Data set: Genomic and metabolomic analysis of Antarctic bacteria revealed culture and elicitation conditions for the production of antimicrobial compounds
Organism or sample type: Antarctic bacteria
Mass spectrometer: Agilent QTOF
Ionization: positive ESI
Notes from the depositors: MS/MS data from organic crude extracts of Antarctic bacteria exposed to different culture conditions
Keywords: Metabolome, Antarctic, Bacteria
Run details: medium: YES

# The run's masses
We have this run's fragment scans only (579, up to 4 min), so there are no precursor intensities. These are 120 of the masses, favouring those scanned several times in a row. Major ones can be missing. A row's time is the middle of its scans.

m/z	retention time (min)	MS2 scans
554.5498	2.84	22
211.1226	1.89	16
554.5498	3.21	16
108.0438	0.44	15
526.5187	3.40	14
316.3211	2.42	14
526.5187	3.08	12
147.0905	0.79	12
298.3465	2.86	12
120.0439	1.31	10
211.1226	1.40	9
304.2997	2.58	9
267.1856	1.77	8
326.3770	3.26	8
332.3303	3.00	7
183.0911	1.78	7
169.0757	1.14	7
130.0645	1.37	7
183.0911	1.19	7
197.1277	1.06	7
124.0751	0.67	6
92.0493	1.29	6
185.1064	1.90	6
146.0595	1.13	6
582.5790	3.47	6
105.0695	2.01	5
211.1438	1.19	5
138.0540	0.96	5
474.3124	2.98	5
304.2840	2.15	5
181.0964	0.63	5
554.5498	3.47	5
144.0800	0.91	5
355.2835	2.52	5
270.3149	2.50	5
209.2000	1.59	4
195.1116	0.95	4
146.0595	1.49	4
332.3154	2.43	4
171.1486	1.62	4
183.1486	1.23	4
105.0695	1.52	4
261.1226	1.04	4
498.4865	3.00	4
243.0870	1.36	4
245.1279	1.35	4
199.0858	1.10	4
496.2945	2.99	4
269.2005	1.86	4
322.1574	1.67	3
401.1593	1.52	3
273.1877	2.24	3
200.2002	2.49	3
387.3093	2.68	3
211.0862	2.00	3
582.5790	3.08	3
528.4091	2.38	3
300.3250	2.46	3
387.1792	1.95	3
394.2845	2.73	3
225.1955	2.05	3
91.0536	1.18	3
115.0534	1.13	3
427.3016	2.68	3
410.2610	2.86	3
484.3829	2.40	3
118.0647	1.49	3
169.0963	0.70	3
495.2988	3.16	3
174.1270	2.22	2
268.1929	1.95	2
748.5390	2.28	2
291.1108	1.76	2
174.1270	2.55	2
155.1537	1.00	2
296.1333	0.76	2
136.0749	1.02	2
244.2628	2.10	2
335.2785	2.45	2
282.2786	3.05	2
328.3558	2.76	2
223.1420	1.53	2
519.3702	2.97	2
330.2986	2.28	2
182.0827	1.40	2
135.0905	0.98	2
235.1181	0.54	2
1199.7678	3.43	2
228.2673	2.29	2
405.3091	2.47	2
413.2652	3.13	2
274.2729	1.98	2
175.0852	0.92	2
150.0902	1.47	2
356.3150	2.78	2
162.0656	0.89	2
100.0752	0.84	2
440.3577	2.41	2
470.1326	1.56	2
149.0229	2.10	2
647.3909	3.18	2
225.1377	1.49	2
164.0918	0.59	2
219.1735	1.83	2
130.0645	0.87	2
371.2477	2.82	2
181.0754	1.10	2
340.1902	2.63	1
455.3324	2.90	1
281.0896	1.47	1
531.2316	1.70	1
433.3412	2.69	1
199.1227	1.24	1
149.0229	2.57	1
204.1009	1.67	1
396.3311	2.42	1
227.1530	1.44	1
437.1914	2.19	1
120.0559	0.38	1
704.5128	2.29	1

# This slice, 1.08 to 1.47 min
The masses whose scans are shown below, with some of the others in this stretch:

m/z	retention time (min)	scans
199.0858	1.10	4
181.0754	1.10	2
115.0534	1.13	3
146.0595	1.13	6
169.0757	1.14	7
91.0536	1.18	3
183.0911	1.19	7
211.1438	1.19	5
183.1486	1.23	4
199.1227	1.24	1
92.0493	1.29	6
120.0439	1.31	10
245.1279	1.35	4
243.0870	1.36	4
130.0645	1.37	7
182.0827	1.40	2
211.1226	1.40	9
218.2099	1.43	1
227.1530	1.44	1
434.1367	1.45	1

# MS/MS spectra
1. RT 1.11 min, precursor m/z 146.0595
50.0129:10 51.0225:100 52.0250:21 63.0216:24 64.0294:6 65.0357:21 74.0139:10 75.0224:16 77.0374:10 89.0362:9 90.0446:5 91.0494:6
Ion formula C9H8NO+; adduct and structure open.

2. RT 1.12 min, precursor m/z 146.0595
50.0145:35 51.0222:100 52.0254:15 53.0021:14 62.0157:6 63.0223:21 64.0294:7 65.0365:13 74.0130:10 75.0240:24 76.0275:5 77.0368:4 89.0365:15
Assigned ions: 63.0223 C5H3+, 53.0021 C3HO+, 51.0222 C4H3+. Ion formula C9H8NO+; adduct and structure open.

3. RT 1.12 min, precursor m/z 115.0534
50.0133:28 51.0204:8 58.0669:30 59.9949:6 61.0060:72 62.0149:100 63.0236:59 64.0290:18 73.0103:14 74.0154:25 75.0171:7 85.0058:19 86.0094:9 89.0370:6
Ion formula C9H7+; adduct and structure open. Possibly formed in the source.

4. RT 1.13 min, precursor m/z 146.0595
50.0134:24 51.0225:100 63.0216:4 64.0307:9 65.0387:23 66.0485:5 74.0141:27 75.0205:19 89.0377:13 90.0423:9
Fragment formulas: 89.0377 C7H5+, 65.0387 C5H5+, 51.0225 C4H3+. Ion formula C9H8NO+; adduct and structure open.

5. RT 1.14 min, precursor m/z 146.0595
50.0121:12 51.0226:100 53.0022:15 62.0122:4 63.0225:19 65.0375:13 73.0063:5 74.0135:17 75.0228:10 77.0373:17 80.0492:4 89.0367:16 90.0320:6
Ion formula C9H8NO+; adduct and structure open.

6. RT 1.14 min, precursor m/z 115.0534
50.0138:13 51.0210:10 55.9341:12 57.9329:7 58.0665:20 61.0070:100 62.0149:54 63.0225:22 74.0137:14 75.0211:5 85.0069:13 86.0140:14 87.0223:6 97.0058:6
Ion formula C9H7+; adduct and structure open. Possibly formed in the source.

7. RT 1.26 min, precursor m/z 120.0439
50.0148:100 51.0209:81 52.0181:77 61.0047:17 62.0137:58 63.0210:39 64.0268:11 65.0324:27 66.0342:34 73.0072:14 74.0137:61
Fragments: 66.0342 C4H4N+, 52.0181 C3H2N+. Likely formula C7H5NO ([M+H]+, ion C7H6NO+).
Chance of each structure for C7H5NO [M+H]+:
  Anthranil, c1ccc2nocc2c1 25%
  Benzisoxazole, c1ccc2oncc2c1 4%
  other 71%

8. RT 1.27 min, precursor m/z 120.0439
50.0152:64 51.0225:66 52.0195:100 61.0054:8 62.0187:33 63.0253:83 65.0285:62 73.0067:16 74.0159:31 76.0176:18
Fragment formulas: 52.0195 C3H2N+, 51.0225 C4H3+. Likely formula C7H5NO ([M+H]+, ion C7H6NO+).
Chance of each structure for C7H5NO [M+H]+:
  Anthranil, c1ccc2nocc2c1 25%
  Benzisoxazole, c1ccc2oncc2c1 4%
  other 71%

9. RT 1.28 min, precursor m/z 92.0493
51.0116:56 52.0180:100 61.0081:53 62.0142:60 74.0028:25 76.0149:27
Likely formula C6H5N ([M+H]+, ion C6H6N+).

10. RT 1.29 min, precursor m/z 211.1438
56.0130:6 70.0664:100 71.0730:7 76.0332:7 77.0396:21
Likely formula C11H18N2O2 ([M+H]+, ion C11H19N2O2+). Class: Carboxylic acids and derivatives.
Chance of each structure for C11H18N2O2 [M+H]+:
  Cyclo(proline-leucine), CC(C)CC1NC(=O)C2CCCN2C1=O 49%
  other 51%

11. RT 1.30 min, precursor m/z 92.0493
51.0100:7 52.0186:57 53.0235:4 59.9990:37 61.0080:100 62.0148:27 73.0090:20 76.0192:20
Likely formula C6H5N ([M+H]+, ion C6H6N+).

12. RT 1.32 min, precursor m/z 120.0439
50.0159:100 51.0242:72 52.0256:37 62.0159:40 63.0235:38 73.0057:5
Peaks explained: 63.0235 C5H3+, 51.0242 C4H3+. Ion formula C7H6NO+; adduct and structure open.

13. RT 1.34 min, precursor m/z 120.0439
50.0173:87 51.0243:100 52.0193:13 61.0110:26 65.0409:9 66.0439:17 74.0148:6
Ion formula C7H6NO+; adduct and structure open. A better scan would help confirm this. Much of the strong signal is not assigned to this ion.

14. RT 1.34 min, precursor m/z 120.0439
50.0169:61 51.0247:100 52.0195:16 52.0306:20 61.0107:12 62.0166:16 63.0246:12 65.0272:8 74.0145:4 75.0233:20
Ion formula C7H6NO+; adduct and structure open. A better scan would help confirm this. Much of the strong signal is not assigned to this ion.

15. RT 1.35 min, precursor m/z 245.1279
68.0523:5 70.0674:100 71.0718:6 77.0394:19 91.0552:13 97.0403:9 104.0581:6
Fragment formulas: 97.0403 C4H5N2O+, 91.0552 C7H7+, 77.0394 C6H5+. Likely formula C14H16N2O2 ([M+H]+, ion C14H17N2O2+). Much of the strong signal is not assigned to this ion.

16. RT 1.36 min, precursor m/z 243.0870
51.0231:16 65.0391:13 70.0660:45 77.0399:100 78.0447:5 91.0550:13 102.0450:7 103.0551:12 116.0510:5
Characteristic ions: 77.0399 phenyl. Level 3: C12H10N4O2 | [M+H]+ | lumichrome or isomer | Cc1cc2nc3[nH]c(=O)[nH]c(=O)c3nc2cc1C. Class: Organoheterocyclic compounds > Pteridines and derivatives.

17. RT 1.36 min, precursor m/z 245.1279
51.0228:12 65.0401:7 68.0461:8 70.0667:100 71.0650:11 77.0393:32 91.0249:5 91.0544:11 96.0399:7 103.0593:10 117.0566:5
Best ion formula, uncertain: C14H17N2O2+. A better scan would help confirm this. Much of the strong signal is not assigned to this ion.

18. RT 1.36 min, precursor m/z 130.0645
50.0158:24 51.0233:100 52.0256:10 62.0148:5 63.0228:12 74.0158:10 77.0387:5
[M+H]+, C9H7N, c1ccc2ncccc2c1, Quinoline [level 2]. Belongs to Organoheterocyclic compounds > Quinolines and derivatives.

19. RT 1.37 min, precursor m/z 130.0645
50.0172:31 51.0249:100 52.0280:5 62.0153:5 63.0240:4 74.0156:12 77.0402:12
Ion formula C9H8N+; adduct and structure open. A better scan would help confirm this. Much of the strong signal is not assigned to this ion.

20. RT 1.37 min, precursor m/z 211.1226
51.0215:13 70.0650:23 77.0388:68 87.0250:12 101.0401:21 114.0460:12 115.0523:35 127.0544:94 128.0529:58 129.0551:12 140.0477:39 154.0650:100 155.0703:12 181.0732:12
Assigned ions: 154.0650 C11H8N+, 127.0544 C10H7+. Likely formula C14H14N2 ([M+H]+, ion C14H15N2+).
Chance of each structure for C14H14N2 [M+H]+:
  1-propyl-9H-pyrido[3,4-b]indole, CCCc1nccc2c1[nH]c1ccccc12 41%
  other 59%

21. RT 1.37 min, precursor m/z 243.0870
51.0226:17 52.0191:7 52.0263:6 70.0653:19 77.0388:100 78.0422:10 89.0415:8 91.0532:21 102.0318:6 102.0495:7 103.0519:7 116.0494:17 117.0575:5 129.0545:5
Fragments: 116.0494 C8H6N+, 91.0532 C7H7+, 77.0388 C6H5+. Tentative: lumichrome (C12H10N4O2, [M+H]+), Cc1cc2nc3[nH]c(=O)[nH]c(=O)c3nc2cc1C, or a close isomer. Class: Pteridines and derivatives.

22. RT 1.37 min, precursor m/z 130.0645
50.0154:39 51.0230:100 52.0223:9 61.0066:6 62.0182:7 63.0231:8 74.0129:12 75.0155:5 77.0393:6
Marker ions: 77.0393 phenyl. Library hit: Quinoline; C9H7N; [M+H]+; c1cccc2ncccc12. Belongs to Organoheterocyclic compounds > Quinolines and derivatives.

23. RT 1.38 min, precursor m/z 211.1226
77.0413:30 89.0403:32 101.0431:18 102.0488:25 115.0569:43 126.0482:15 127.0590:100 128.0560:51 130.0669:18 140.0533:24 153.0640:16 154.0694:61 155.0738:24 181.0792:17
Best ion formula, uncertain: C14H15N2+. A better scan would help confirm this. Much of the strong signal is not assigned to this ion.

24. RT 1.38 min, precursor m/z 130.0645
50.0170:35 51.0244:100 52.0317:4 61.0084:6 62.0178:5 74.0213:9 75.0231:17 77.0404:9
Ion formula C9H8N+; adduct and structure open. A better scan would help confirm this.

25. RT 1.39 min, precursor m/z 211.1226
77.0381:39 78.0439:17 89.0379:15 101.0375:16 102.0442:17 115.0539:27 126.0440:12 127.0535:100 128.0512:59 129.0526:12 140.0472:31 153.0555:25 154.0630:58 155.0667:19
Best ion formula, uncertain: C14H15N2+. A better scan would help confirm this. Much of the strong signal is not assigned to this ion.

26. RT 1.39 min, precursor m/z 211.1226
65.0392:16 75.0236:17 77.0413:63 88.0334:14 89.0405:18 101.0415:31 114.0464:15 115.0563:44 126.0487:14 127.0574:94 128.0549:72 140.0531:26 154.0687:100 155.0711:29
Ion formula C14H15N2+; adduct and structure open. A better scan would help confirm this. Much of the strong signal is not assigned to this ion.

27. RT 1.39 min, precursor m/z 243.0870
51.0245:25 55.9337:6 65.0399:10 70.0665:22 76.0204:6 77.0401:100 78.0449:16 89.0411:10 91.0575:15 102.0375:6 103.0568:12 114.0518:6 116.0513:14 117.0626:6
Ion formula C12H11N4O2+; adduct and structure open. A better scan would help confirm this. Much of the strong signal is not assigned to this ion.

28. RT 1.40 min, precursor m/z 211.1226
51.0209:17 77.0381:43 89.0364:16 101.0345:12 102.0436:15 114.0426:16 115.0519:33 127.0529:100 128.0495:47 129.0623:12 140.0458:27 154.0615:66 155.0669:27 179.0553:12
Best ion formula, uncertain: C14H15N2+. A better scan would help confirm this. Much of the strong signal is not assigned to this ion.

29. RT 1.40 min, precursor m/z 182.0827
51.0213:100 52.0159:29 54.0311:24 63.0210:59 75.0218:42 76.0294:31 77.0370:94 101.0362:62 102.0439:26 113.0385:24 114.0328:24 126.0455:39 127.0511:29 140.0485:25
By mass alone: 113.0385 C9H5+.

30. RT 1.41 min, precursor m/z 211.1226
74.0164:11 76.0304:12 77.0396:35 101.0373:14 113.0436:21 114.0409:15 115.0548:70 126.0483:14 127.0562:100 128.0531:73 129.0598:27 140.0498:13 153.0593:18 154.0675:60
Best ion formula, uncertain: C14H15N2+. A better scan would help confirm this. Much of the strong signal is not assigned to this ion.

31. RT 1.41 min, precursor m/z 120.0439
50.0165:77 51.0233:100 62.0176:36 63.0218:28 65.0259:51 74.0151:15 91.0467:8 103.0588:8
Ion formula C7H6NO+; adduct and structure open.

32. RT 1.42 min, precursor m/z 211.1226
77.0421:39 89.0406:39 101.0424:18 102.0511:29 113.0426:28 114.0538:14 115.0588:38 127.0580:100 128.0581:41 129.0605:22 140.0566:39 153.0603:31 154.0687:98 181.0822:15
Ion formula C14H15N2+; adduct and structure open. A better scan would help confirm this. Much of the strong signal is not assigned to this ion.

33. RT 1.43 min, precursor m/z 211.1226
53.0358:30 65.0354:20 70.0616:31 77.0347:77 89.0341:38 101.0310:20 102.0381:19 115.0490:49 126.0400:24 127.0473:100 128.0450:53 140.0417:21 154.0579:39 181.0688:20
Best ion formula, uncertain: C14H15N2+. A better scan would help confirm this. Much of the strong signal is not assigned to this ion.

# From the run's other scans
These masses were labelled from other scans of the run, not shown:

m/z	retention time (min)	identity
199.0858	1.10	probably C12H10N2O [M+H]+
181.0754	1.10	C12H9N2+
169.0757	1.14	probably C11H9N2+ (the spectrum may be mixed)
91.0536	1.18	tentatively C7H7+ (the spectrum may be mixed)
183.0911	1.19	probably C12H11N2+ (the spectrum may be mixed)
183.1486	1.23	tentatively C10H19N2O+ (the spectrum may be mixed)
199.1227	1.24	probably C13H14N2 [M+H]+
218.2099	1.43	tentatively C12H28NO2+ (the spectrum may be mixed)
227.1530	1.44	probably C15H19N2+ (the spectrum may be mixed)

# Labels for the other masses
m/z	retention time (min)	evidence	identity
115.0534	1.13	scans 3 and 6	probably C9H7+
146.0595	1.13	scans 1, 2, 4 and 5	C9H8NO+
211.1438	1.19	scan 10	probably C11H18N2O2 [M+H]+
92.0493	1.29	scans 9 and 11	probably C6H5N [M+H]+
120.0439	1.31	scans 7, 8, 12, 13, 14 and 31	probably C7H5NO [M+H]+
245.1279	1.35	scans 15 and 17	probably C14H16N2O2 [M+H]+ (the spectrum may be mixed)
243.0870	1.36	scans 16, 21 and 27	tentatively lumichrome or an isomer, C12H10N4O2 [M+H]+
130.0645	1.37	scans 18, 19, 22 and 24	putatively Quinoline, C9H7N [M+H]+
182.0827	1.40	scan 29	no label
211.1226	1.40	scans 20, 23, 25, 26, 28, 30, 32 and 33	probably C14H14N2 [M+H]+
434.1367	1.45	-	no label